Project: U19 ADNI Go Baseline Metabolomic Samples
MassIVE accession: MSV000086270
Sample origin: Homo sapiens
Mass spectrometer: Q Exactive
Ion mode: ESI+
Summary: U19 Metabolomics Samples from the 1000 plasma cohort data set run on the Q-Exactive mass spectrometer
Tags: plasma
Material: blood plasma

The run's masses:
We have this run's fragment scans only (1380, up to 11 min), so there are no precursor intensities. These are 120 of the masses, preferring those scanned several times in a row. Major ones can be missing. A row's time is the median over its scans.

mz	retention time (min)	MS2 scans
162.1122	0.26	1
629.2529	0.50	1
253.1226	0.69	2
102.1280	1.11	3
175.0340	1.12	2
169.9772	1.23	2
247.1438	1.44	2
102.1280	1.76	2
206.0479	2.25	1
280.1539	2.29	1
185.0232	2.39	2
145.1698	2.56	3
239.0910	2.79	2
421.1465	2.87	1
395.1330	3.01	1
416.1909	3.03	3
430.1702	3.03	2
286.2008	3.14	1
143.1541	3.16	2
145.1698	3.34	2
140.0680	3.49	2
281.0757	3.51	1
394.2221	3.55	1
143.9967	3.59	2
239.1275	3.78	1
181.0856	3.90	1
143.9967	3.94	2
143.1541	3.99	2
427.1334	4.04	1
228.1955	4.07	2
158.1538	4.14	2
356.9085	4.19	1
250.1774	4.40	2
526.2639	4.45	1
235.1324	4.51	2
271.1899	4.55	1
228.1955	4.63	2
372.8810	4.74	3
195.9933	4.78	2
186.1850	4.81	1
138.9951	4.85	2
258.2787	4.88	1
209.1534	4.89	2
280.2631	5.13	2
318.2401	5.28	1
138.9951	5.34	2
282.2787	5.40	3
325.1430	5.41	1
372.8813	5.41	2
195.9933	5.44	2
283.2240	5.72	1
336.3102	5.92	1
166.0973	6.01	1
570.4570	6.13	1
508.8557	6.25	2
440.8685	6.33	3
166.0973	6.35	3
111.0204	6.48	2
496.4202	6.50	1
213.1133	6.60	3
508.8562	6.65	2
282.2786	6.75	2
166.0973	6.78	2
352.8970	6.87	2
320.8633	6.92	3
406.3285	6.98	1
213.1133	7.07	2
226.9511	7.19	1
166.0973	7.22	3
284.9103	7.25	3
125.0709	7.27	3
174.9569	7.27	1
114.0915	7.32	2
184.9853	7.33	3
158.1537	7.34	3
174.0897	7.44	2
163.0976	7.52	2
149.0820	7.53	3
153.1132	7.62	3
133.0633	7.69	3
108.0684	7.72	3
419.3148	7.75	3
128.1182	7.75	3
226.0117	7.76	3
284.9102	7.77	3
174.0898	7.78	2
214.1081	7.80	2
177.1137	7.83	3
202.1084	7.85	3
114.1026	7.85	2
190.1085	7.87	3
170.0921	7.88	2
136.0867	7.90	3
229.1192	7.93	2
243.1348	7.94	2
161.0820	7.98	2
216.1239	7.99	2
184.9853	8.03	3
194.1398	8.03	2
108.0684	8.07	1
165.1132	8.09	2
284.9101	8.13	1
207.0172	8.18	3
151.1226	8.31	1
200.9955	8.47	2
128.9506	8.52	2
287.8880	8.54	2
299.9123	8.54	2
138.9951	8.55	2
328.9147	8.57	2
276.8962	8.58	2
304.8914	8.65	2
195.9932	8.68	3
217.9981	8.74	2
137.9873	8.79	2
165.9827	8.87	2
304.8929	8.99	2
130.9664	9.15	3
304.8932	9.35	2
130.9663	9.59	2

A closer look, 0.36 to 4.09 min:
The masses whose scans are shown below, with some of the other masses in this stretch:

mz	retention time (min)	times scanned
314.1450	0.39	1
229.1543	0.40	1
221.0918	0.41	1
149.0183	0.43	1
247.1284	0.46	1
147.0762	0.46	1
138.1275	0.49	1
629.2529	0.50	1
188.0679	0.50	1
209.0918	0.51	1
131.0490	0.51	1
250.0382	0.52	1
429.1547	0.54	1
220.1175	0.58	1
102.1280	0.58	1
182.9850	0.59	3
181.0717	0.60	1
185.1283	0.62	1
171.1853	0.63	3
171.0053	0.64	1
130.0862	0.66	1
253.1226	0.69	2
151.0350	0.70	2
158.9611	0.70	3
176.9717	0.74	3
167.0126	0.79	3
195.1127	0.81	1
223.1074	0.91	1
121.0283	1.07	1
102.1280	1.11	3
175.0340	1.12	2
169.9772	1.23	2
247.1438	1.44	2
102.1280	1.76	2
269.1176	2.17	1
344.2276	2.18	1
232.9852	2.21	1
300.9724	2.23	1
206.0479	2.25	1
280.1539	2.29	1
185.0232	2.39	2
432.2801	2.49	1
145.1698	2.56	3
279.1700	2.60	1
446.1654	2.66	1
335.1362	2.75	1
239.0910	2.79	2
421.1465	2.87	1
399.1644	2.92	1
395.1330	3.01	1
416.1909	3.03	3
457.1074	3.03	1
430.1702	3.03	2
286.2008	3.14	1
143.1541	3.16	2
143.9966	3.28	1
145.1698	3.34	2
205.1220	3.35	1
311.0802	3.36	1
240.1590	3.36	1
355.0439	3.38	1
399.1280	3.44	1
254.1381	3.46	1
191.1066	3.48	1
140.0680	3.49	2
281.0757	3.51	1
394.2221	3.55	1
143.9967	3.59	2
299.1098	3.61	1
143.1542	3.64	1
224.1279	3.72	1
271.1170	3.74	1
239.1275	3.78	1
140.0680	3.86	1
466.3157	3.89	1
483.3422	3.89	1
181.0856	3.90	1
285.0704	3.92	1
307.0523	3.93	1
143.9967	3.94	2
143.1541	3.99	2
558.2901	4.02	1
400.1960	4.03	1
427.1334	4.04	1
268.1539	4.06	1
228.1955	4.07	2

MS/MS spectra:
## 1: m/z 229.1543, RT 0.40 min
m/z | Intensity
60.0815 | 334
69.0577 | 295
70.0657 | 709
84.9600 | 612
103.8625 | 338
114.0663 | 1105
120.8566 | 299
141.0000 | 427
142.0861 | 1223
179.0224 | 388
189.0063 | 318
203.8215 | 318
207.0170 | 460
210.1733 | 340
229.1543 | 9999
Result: Composition C11H21N2O3+; not identified further. A better scan would help confirm this.

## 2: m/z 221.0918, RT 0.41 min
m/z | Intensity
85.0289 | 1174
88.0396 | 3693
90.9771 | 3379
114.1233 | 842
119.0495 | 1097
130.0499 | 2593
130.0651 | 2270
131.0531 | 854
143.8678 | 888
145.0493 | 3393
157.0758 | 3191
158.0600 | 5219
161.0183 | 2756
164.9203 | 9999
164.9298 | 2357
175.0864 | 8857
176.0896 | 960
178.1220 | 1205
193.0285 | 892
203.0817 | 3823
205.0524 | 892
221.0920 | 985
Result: Likely formula C11H12N2O3 ([M+H]+, ion C11H13N2O3+). Estimated probability 0.94.
Fragment ions: 85.0289 C4H5O2+ (loss of C7H8N2O); 88.0396 C3H6NO2+ (loss of C8H7NO); 119.0495 C8H7O+ (loss of C3H6N2O2); 130.0499 C5H8NO3+ (loss of C6H5N); 130.0651 C9H8N+ (loss of C2H5NO3); 157.0758 C10H9N2+ (loss of CH2O2 + H2O); 158.0600 C10H8NO+ (loss of CH5NO2); 175.0864 C10H11N2O+ (loss of CH2O2); 203.0817 C11H11N2O2+ (loss of H2O); 221.0920 C11H13N2O3+ precursor
Chance of each structure for C11H12N2O3 [M+H]+: 0.27 Oxindolylalanine, NC(CC1C(=O)Nc2ccccc21)C(=O)O; 0.06 2-amino-3-(3-hydroxyindol-3-yl)propanoic acid, NC(CC1(O)C=Nc2ccccc21)C(=O)O; 0.05 O=CC1CC2(O)c3ccccc3NC2(O)N1; 0.04 O=C(O)C1CC2(O)c3ccccc3NC2N1; 0.58 other

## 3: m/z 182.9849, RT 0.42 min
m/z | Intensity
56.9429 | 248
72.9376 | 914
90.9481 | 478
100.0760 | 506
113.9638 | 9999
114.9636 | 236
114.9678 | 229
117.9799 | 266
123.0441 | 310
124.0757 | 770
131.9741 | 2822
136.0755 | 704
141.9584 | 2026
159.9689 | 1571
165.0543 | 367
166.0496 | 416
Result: Likely inorganic or metal-containing ion. Estimated probability 0.80.

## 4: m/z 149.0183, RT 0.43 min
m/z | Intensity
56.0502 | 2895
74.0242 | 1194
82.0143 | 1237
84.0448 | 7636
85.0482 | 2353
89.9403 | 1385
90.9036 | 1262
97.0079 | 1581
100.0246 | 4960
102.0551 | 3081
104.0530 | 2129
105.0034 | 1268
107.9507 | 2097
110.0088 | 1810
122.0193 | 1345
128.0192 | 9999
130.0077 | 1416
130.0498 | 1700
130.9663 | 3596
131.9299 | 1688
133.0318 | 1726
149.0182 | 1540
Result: No confident formula. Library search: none.

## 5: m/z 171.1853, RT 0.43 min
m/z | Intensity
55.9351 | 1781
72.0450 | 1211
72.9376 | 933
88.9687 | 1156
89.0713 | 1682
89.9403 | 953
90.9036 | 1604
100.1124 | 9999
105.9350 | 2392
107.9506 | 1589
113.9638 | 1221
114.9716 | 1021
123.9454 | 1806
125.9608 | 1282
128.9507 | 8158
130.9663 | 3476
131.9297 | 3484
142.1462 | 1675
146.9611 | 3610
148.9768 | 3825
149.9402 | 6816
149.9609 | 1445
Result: Likely formula C10H22N2 ([M+H]+, ion C10H23N2+). Some main peaks are unassigned, so the spectrum may be mixed.

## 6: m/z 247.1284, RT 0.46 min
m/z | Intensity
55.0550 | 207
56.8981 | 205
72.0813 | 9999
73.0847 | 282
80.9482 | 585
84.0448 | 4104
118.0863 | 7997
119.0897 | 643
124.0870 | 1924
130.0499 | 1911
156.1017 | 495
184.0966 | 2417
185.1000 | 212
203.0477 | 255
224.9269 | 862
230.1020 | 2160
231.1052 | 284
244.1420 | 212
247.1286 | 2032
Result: Tentatively gamma-glutamylvaline, CC(C)C(NC(=O)CCC(N)C(=O)O)C(=O)O (C10H18N2O5, [M+H]+). Estimated probability 0.70.
Fragment ions: 72.0813 C4H10N+ (loss of C6H9NO5); 84.0448 C4H6NO+ (loss of C6H13NO4); 118.0863 C5H12NO2+ (loss of C5H7NO3); 130.0499 C5H8NO3+ (loss of C5H11NO2); 156.1017 C8H14NO2+ (loss of C2H5NO3); 184.0966 C9H14NO3+ (loss of CH5NO2); 230.1020 C10H16NO5+ (loss of NH3); 247.1286 C10H19N2O5+ precursor
Chance of each structure for C10H18N2O5 [M+H]+: 0.70 gamma-glutamylvaline, CC(C)C(NC(=O)CCC(N)C(=O)O)C(=O)O; 0.04 2-amino-5-[[(1S)-1-carboxybutyl]amino]-5-oxopentanoic acid, CCCC(NC(=O)CCC(N)C(=O)O)C(=O)O; 0.26 other

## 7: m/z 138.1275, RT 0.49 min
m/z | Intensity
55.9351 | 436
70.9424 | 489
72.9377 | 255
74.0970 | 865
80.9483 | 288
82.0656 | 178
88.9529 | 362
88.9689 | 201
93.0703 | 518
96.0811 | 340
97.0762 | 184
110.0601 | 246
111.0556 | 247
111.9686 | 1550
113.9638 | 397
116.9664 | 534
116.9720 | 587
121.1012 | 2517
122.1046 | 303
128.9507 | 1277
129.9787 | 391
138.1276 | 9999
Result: Composition C9H16N+; not identified further.

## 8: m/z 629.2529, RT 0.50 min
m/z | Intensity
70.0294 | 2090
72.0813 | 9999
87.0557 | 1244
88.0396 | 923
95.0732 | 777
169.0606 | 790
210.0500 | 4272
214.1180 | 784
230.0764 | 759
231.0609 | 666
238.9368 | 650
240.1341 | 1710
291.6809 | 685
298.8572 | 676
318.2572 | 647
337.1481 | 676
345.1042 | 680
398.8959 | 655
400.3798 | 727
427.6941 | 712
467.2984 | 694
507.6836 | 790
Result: Low-mass fragments fit 169.0606 C7H9N2O3+, 88.0396 C3H6NO2+, 87.0557 C3H7N2O+. No confident formula. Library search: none.

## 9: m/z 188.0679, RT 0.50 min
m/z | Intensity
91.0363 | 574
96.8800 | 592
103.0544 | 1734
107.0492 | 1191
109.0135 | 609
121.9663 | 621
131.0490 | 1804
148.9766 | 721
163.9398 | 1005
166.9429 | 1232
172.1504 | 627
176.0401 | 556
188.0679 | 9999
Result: Composition C9H11NNaO2+; not identified further.

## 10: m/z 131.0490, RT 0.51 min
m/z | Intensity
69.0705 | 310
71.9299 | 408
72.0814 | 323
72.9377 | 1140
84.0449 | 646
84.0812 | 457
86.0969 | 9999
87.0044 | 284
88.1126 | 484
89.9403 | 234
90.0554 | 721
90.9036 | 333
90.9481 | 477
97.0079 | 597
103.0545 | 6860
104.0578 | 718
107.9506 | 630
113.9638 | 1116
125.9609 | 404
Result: Mass differences fit CO to 103.0545. Low-mass fragments fit 103.0545 C8H7+. No confident formula. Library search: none.

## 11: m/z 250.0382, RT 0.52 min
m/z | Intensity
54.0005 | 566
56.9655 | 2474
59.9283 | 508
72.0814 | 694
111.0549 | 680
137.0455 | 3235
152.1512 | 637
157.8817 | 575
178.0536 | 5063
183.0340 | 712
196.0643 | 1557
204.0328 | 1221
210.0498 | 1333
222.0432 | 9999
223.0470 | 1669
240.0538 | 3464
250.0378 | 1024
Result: Probably not a sample metabolite as such: calcium adduct ion, CaC10H12NO4+. Estimated probability 0.67.

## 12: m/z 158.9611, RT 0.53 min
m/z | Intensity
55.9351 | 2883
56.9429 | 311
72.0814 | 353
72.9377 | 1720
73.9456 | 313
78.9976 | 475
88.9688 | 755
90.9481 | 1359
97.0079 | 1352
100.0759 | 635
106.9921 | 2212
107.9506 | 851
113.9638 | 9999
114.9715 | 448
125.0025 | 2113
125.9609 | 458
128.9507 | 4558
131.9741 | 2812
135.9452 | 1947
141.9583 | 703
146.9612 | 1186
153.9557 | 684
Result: Likely inorganic or metal-containing ion. Estimated probability 0.80.

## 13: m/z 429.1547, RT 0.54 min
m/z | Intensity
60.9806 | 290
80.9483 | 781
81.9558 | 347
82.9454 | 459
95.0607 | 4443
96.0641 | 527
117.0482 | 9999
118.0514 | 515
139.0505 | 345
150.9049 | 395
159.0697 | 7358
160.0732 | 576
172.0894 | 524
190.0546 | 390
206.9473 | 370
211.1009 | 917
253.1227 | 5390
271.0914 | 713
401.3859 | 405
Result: Ion formula probably C16H25N6O6S+. Estimated probability 0.85.
Fragment ions: 95.0607 C5H7N2+; 117.0482 C4H9N2S+; 159.0697 C5H11N4S+; 172.0894 C7H14N3S+; 211.1009 C9H15N4S+; 253.1227 C10H17N6S+ (loss of C6H8O6)

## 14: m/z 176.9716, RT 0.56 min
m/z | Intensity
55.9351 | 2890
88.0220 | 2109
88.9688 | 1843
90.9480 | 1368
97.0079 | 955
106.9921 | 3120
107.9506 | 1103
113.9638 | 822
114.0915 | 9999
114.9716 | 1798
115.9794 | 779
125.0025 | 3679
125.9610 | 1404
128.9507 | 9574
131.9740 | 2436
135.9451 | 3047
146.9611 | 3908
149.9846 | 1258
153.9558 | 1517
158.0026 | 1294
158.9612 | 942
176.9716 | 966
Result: Likely inorganic or metal-containing ion. Estimated probability 0.80.

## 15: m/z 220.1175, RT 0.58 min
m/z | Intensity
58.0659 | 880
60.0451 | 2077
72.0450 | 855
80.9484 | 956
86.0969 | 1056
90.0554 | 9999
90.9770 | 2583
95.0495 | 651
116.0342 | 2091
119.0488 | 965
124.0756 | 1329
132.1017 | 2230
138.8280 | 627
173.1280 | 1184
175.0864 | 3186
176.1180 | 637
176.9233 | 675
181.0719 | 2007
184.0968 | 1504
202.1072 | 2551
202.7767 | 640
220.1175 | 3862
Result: Likely pantothenic acid, CC(C)(CO)C(O)C(=O)NCCC(=O)O (C9H17NO5, [M+H]+). Estimated probability 0.85. Class: Organooxygen compounds.
Fragment ions: 58.0659 C3H8N+ (loss of C6H10O5); 60.0451 C2H6NO+ (loss of C7H12O4); 72.0450 C3H6NO+ (loss of C6H12O4); 86.0969 C5H12N+ (loss of C4H6O5); 90.0554 C3H8NO2+ (loss of C6H10O3); 95.0495 C6H7O+; 116.0342 C4H6NO3+ from *C(=O)NCCC(=O)O; 119.0488 C8H7O+; 124.0756 C7H10NO+; 132.1017 C6H14NO2+ (loss of C3H4O3); 184.0968 C9H14NO3+ (loss of 2 H2O); 202.1072 C9H16NO4+ (loss of H2O); 220.1175 C9H18NO5+ precursor
Chance of each structure for C9H17NO5 [M+H]+: 0.85 pantothenic acid, CC(C)(CO)C(O)C(=O)NCCC(=O)O; 0.15 other

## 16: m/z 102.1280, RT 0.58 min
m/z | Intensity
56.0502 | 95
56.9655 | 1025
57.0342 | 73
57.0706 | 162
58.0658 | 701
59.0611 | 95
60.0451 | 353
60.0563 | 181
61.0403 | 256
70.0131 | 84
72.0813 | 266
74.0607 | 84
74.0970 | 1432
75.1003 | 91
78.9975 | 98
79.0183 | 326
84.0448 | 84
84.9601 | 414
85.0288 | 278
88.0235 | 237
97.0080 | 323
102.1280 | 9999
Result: Tentatively Triethylamine, CCN(CC)CC (C6H15N, [M+H]+).

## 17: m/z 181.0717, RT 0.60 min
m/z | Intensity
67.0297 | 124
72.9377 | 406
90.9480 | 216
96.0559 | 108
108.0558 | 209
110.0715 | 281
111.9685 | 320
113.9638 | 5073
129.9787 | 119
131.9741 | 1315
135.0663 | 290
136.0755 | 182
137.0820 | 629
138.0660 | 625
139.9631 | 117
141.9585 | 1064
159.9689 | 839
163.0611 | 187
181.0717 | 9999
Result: Composition C7H9N4O2+; not identified further.

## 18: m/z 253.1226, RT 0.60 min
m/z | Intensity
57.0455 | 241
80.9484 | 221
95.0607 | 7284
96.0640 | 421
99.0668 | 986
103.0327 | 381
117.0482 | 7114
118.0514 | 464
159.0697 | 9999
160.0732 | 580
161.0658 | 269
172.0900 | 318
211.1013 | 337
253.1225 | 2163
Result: Composition C10H17N6S+; not identified further. Estimated probability 1.00. Class: Azoles.
Fragment ions: 95.0607 C5H7N2+ (loss of C5H10N4S); 117.0482 C4H9N2S+ (loss of C6H8N4); 159.0697 C5H11N4S+ (loss of C5H6N2); 253.1225 C10H17N6S+ precursor

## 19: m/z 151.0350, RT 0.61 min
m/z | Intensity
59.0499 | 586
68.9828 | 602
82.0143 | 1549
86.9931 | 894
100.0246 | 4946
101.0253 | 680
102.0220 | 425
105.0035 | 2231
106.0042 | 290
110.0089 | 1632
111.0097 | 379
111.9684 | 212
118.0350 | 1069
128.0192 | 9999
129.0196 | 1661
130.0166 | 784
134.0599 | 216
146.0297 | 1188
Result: Probably not a sample metabolite as such: magnesium adduct ion, MgC5H7N2O2+. Estimated probability 0.79.

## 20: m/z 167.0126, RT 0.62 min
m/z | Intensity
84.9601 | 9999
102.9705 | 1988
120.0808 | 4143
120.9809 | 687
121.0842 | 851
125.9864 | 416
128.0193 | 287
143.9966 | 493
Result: Probably not a sample metabolite as such: calcium adduct ion, CaC5H7N2O2+. Estimated probability 0.86.

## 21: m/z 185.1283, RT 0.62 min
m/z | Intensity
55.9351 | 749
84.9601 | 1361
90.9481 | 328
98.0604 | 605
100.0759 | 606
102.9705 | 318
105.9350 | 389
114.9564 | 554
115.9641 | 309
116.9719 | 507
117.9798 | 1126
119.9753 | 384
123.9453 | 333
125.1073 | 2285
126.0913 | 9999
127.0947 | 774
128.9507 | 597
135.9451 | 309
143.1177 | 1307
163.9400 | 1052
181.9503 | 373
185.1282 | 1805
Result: Tentatively N-[3-(2-oxopyrrolidin-1-yl)propyl]acetamide, CC(=O)NCCCN1CCCC1=O (C9H16N2O2, [M+H]+). Estimated probability 0.51.
Fragment ions: 98.0604 C5H8NO+ (loss of C4H9NO); 100.0759 C5H10NO+ (loss of C4H7NO); 125.1073 C7H13N2+ (loss of C2H4O2); 126.0913 C7H12NO+ (loss of C2H5NO); 143.1177 C7H15N2O+ (loss of C2H2O); 185.1282 C9H17N2O2+ precursor
Chance of each structure for C9H16N2O2 [M+H]+: 0.51 N-[3-(2-oxopyrrolidin-1-yl)propyl]acetamide, CC(=O)NCCCN1CCCC1=O; 0.49 other

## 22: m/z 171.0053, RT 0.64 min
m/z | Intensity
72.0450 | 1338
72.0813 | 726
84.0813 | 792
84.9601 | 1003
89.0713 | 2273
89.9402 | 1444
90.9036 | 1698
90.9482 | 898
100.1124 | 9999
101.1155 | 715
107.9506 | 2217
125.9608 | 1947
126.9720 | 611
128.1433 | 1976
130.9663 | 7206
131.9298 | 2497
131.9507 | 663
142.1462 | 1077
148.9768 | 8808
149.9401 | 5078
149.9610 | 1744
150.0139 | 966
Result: Likely inorganic or metal-containing ion. Estimated probability 0.80.

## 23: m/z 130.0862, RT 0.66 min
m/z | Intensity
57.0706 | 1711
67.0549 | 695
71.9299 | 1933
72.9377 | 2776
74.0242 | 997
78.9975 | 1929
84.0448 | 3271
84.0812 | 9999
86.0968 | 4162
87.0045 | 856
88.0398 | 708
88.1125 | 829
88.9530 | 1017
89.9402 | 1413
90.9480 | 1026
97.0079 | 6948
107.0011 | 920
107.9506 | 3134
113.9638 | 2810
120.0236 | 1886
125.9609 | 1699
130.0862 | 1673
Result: Composition C6H12NO2+; not identified further. Some main peaks are unassigned, so the spectrum may be mixed.

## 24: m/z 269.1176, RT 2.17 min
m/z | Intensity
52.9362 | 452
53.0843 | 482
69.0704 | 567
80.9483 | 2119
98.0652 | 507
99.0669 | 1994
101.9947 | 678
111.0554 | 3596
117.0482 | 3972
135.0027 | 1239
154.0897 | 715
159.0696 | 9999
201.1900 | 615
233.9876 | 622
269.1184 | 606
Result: Likely formula C10H16N6OS ([M+H]+, ion C10H17N6OS+). Estimated probability 0.93. Class: Azoles.
Fragment ions: 69.0704 C5H9+; 111.0554 C5H7N2O+ (loss of C5H10N4S); 117.0482 C4H9N2S+ (loss of C6H8N4O); 159.0696 C5H11N4S+ (loss of C5H6N2O); 269.1184 C10H17N6OS+ precursor
Chance of each structure for C10H16N6OS [M+H]+: 0.24 CN=C(NC#N)NCCSCc1[nH]cnc1CO; 0.76 other

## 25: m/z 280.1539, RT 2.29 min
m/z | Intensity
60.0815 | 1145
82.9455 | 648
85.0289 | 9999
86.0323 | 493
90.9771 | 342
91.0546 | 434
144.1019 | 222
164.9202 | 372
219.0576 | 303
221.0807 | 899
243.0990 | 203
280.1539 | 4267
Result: Composition C15H22NO4+; not identified further. Estimated probability 1.00. Class: Fatty Acyls.
Fragment ions: 60.0815 C3H10N+; 85.0289 C4H5O2+ (loss of C11H17NO2); 91.0546 C7H7+ (loss of C8H15NO4); 221.0807 C12H13O4+ (loss of C3H9N); 280.1539 C15H22NO4+ precursor

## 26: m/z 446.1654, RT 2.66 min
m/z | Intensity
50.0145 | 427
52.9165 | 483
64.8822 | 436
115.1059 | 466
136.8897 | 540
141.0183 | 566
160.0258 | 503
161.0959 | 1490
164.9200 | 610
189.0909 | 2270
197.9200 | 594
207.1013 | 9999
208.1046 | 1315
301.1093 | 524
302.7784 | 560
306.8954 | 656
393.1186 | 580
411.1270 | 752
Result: Likely formula C19H24O11 ([M+NH4]+, ion C19H28NO11+). Estimated probability 0.92.
Fragment ions: 141.0183 C6H5O4+; 161.0959 C11H13O+; 189.0909 C12H13O2+; 207.1013 C12H15O3+; 393.1186 C19H21O9+ (loss of 2 H2O + NH3)

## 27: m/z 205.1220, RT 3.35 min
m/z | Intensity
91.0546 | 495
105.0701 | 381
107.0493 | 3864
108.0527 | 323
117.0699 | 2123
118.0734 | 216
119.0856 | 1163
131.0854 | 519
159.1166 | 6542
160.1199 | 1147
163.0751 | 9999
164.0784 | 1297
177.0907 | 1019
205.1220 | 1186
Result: Composition C13H17O2+; not identified further. Estimated probability 1.00. Class: Phenylpropanoic acids.
Fragment ions: 91.0546 C7H7+ (loss of C6H10O2); 107.0493 C7H7O+ (loss of C6H10O); 117.0699 C9H9+ (loss of C4H8O2); 119.0856 C9H11+ (loss of C4H6O2); 131.0854 C10H11+ (loss of C3H6O2); 159.1166 C12H15+ (loss of CH2O2); 163.0751 C10H11O2+ (loss of C3H6); 177.0907 C11H13O2+ (loss of C2H4); 205.1220 C13H17O2+ precursor

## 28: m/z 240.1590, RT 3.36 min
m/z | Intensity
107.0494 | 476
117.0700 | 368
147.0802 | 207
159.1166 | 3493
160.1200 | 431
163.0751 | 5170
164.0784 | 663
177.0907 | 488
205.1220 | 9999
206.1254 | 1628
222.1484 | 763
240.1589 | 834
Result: Likely 2-Hydroxyibuprofen, CC(C(=O)O)c1ccc(CC(C)(C)O)cc1 (C13H18O3, [M+NH4]+). Estimated probability 0.82.
Fragment ions: 107.0494 C7H7O+ (loss of C6H15NO2); 159.1166 C12H15+; 163.0751 C10H11O2+ from *Cc1ccc(C(C)C(=O)O)cc1; 177.0907 C11H13O2+; 205.1220 C13H17O2+ (loss of H2O + NH3); 222.1484 C13H20NO2+ (loss of H2O); 240.1589 C13H22NO3+ precursor
Chance of each structure for C13H18O3 [M+NH4]+: 0.82 2-Hydroxyibuprofen, CC(C(=O)O)c1ccc(CC(C)(C)O)cc1; 0.18 other

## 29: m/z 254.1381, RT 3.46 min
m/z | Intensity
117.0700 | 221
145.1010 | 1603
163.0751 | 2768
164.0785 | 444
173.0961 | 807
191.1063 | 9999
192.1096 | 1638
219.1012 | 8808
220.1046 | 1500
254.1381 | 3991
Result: Composition C13H20NO4+; not identified further. Estimated probability 1.00.
Fragment ions: 145.1010 C11H13+ (loss of C2H7NO4); 163.0751 C10H11O2+ (loss of C3H9NO2); 173.0961 C12H13O+; 191.1063 C12H15O2+ (loss of CH5NO2); 219.1012 C13H15O3+ (loss of H2O + NH3); 254.1381 C13H20NO4+ precursor

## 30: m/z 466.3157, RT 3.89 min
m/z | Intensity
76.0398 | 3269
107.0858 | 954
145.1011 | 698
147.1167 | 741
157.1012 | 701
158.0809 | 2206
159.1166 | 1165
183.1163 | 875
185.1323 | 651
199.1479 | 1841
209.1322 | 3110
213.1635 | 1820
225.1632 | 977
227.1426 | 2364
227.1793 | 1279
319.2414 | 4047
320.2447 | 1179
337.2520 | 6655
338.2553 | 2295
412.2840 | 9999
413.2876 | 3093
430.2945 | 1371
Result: Putatively glycocholic acid (C26H43NO6, [M+H]+): C(CC(O)=NCC(=O)O)C(C)C1CCC2C3C(O)CC4CC(O)CCC4(C)C3CC(O)C12C.
Fragment ions: 76.0398 C2H6NO2+; 107.0858 C8H11+; 145.1011 C11H13+; 147.1167 C11H15+; 157.1012 C12H13+; 158.0809 C7H12NO3+ from *C(C)CCC(O)=NCC(=O)O; 159.1166 C12H15+; 183.1163 C14H15+; 185.1323 C14H17+; 199.1479 C15H19+; 209.1322 C16H17+; 213.1635 C16H21+; 225.1632 C17H21+; 227.1426 C16H19O+; 227.1793 C17H23+; 319.2414 C24H31+; 337.2520 C24H33O+; 412.2840 C26H38NO3+ (loss of 3 H2O); 430.2945 C26H40NO4+ (loss of 2 H2O)

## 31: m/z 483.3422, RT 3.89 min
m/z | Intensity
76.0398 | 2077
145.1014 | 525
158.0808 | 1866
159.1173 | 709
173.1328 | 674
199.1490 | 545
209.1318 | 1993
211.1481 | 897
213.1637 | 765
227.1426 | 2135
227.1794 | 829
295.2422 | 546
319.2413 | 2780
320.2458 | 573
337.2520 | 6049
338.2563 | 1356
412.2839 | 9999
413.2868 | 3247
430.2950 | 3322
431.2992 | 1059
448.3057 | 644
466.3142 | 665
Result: Elutes with scan 30, and the two masses fit one molecule, C26H43NO6, as [M+H]+ there and [M+NH4]+ here. [M+NH4]+ of C26H43NO6. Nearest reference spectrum glycocholic acid, CC(CCC(O)=NCC(=O)O)C1CCC2C3C(O)CC4CC(O)CCC4(C)C3CC(O)C12C; the fit is partial, so an isomer is as likely.
Fragment ions: 76.0398 C2H6NO2+; 145.1014 C11H13+; 158.0808 C7H12NO3+; 159.1173 C12H15+; 199.1490 C15H19+; 209.1318 C16H17+; 211.1481 C16H19+; 213.1637 C16H21+; 227.1426 C16H19O+; 227.1794 C17H23+; 319.2413 C24H31+; 337.2520 C24H33O+; 412.2839 C26H38NO3+; 430.2950 C26H40NO4+ (loss of 2 H2O + NH3)

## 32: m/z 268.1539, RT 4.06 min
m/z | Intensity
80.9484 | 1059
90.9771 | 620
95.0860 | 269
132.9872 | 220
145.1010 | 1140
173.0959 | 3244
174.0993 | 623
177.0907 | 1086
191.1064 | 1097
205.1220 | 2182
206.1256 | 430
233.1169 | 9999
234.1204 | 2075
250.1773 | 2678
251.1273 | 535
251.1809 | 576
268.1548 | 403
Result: Likely formula C14H18O4 ([M+NH4]+, ion C14H22NO4+). Estimated probability 0.98.
Fragment ions: 145.1010 C11H13+ (loss of C3H9NO4); 173.0959 C12H13O+; 177.0907 C11H13O2+ (loss of C3H9NO2); 191.1064 C12H15O2+ (loss of C2H7NO2); 205.1220 C13H17O2+ (loss of CH5NO2); 233.1169 C14H17O3+ (loss of H2O + NH3); 251.1273 C14H19O4+ (loss of NH3); 268.1548 C14H22NO4+ precursor
Chance of each structure for C14H18O4 [M+NH4]+: 0.17 COC(=O)C(C)c1ccc(CC(C)C(=O)O)cc1 (in silico); 0.83 other

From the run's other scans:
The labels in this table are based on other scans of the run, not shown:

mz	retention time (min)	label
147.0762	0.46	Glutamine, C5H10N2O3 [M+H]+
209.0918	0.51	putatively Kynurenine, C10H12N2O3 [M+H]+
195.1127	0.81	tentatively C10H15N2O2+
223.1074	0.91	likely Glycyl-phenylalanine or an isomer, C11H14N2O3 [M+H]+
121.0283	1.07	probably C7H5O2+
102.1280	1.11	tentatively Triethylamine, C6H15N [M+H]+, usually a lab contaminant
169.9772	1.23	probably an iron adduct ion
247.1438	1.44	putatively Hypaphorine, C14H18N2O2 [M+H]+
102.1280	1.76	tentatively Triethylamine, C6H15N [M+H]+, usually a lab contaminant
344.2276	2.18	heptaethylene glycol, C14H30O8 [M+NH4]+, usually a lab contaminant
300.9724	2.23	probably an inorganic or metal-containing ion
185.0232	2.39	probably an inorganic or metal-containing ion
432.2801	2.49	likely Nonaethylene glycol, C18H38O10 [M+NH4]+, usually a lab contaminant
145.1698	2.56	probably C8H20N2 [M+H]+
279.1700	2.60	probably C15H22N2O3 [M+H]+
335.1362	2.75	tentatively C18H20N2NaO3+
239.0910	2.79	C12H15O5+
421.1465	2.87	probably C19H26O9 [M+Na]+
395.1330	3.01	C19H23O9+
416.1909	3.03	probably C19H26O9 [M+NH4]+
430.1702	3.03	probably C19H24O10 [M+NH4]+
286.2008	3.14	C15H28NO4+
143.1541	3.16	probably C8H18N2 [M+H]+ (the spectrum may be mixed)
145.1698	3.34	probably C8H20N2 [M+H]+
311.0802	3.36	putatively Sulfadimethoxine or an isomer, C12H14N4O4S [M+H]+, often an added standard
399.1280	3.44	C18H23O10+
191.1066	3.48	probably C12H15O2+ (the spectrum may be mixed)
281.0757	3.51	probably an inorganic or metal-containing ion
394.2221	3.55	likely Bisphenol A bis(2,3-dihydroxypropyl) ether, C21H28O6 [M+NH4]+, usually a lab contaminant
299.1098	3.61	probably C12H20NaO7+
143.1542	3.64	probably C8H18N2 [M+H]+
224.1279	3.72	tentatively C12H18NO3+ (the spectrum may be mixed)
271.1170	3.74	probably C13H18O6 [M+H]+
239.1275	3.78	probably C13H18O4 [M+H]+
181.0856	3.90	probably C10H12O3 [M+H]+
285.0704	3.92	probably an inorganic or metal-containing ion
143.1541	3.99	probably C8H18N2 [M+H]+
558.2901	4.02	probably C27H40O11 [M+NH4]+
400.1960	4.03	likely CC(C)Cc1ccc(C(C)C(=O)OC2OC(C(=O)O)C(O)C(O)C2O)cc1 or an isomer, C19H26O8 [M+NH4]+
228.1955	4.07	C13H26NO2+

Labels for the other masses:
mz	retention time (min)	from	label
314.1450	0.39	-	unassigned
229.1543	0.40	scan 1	probably C11H21N2O3+
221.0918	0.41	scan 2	probably C11H12N2O3 [M+H]+
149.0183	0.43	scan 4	unassigned
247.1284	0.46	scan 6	tentatively gamma-glutamylvaline, C10H18N2O5 [M+H]+
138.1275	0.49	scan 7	probably C9H16N+
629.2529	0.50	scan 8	unassigned
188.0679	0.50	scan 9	probably C9H11NNaO2+
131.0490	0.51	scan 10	unassigned
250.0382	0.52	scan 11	probably a calcium adduct ion
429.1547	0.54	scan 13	tentatively C16H25N6O6S+
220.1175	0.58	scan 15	likely pantothenic acid, C9H17NO5 [M+H]+
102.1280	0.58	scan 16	tentatively Triethylamine, C6H15N [M+H]+, usually a lab contaminant
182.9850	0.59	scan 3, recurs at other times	probably an inorganic or metal-containing ion (perhaps background, or a peak's tail)
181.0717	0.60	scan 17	probably C7H9N4O2+
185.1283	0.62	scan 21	tentatively N-[3-(2-oxopyrrolidin-1-yl)propyl]acetamide, C9H16N2O2 [M+H]+
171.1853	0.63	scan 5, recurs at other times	probably C10H22N2 [M+H]+ (the spectrum may be mixed) (perhaps background, or a peak's tail)
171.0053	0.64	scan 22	probably an inorganic or metal-containing ion
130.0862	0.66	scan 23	probably C6H12NO2+ (the spectrum may be mixed)
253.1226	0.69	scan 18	C10H17N6S+
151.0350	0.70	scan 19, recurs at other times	probably a magnesium adduct ion (perhaps background, or a peak's tail)
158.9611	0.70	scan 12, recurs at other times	probably an inorganic or metal-containing ion (perhaps background, or a peak's tail)
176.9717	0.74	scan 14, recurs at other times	probably an inorganic or metal-containing ion (perhaps background, or a peak's tail)
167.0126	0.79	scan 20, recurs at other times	probably a calcium adduct ion (perhaps background, or a peak's tail)
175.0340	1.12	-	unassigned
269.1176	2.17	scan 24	probably C10H16N6OS [M+H]+
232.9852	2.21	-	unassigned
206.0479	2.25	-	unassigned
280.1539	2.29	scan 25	C15H22NO4+
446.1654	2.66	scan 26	probably C19H24O11 [M+NH4]+
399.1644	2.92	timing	probably [M+H]+ of the molecule that gives 421.1465 (C19H26O9)
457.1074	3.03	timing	probably [M+2Na-H]+ of the molecule that gives 430.1702 (C19H24O10)
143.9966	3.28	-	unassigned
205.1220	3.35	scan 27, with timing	probably [M+H-H2O]+ of the molecule that gives 240.1590 (likely 2-Hydroxyibuprofen)
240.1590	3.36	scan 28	likely 2-Hydroxyibuprofen, C13H18O3 [M+NH4]+
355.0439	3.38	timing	probably [M+2Na-H]+ of the molecule that gives 311.0802 (putatively Sulfadimethoxine or an isomer), often an added standard
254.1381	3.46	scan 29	C13H20NO4+
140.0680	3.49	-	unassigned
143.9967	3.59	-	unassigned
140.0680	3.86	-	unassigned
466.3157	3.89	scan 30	putatively glycocholic acid, C26H43NO6 [M+H]+
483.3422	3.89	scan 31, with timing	probably [M+NH4]+ of the molecule that gives 466.3157 (putatively glycocholic acid)
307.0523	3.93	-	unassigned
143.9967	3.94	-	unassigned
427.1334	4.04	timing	probably [M+2Na-H]+ of the molecule that gives 400.1960 (C19H26O8)
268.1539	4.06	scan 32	probably C14H18O4 [M+NH4]+

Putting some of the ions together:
- At 2.87 min, 2 masses probably come from one molecule, C19H26O9: 421.1465 [M+Na]+ and 399.1644 [M+H]+.
- At 3.03 min, 2 masses probably come from one molecule, C19H24O10: 430.1702 [M+NH4]+ and 457.1074 [M+2Na-H]+.
- At 3.36 min, 2 masses probably come from one molecule, putatively Sulfadimethoxine or an isomer (C12H14N4O4S), often an added standard: 311.0802 [M+H]+ and 355.0439 [M+2Na-H]+.
- At 3.36 min, 2 masses probably come from one molecule, likely 2-Hydroxyibuprofen (C13H18O3): 240.1590 [M+NH4]+ and 205.1220 [M+H-H2O]+.
- At 3.89 min, 2 masses probably come from one molecule, putatively glycocholic acid (C26H43NO6): 466.3157 [M+H]+ and 483.3422 [M+NH4]+.
- At 4.03 min, 2 masses probably come from one molecule, likely CC(C)Cc1ccc(C(C)C(=O)OC2OC(C(=O)O)C(O)C(O)C2O)cc1 or an isomer (C19H26O8): 400.1960 [M+NH4]+ and 427.1334 [M+2Na-H]+.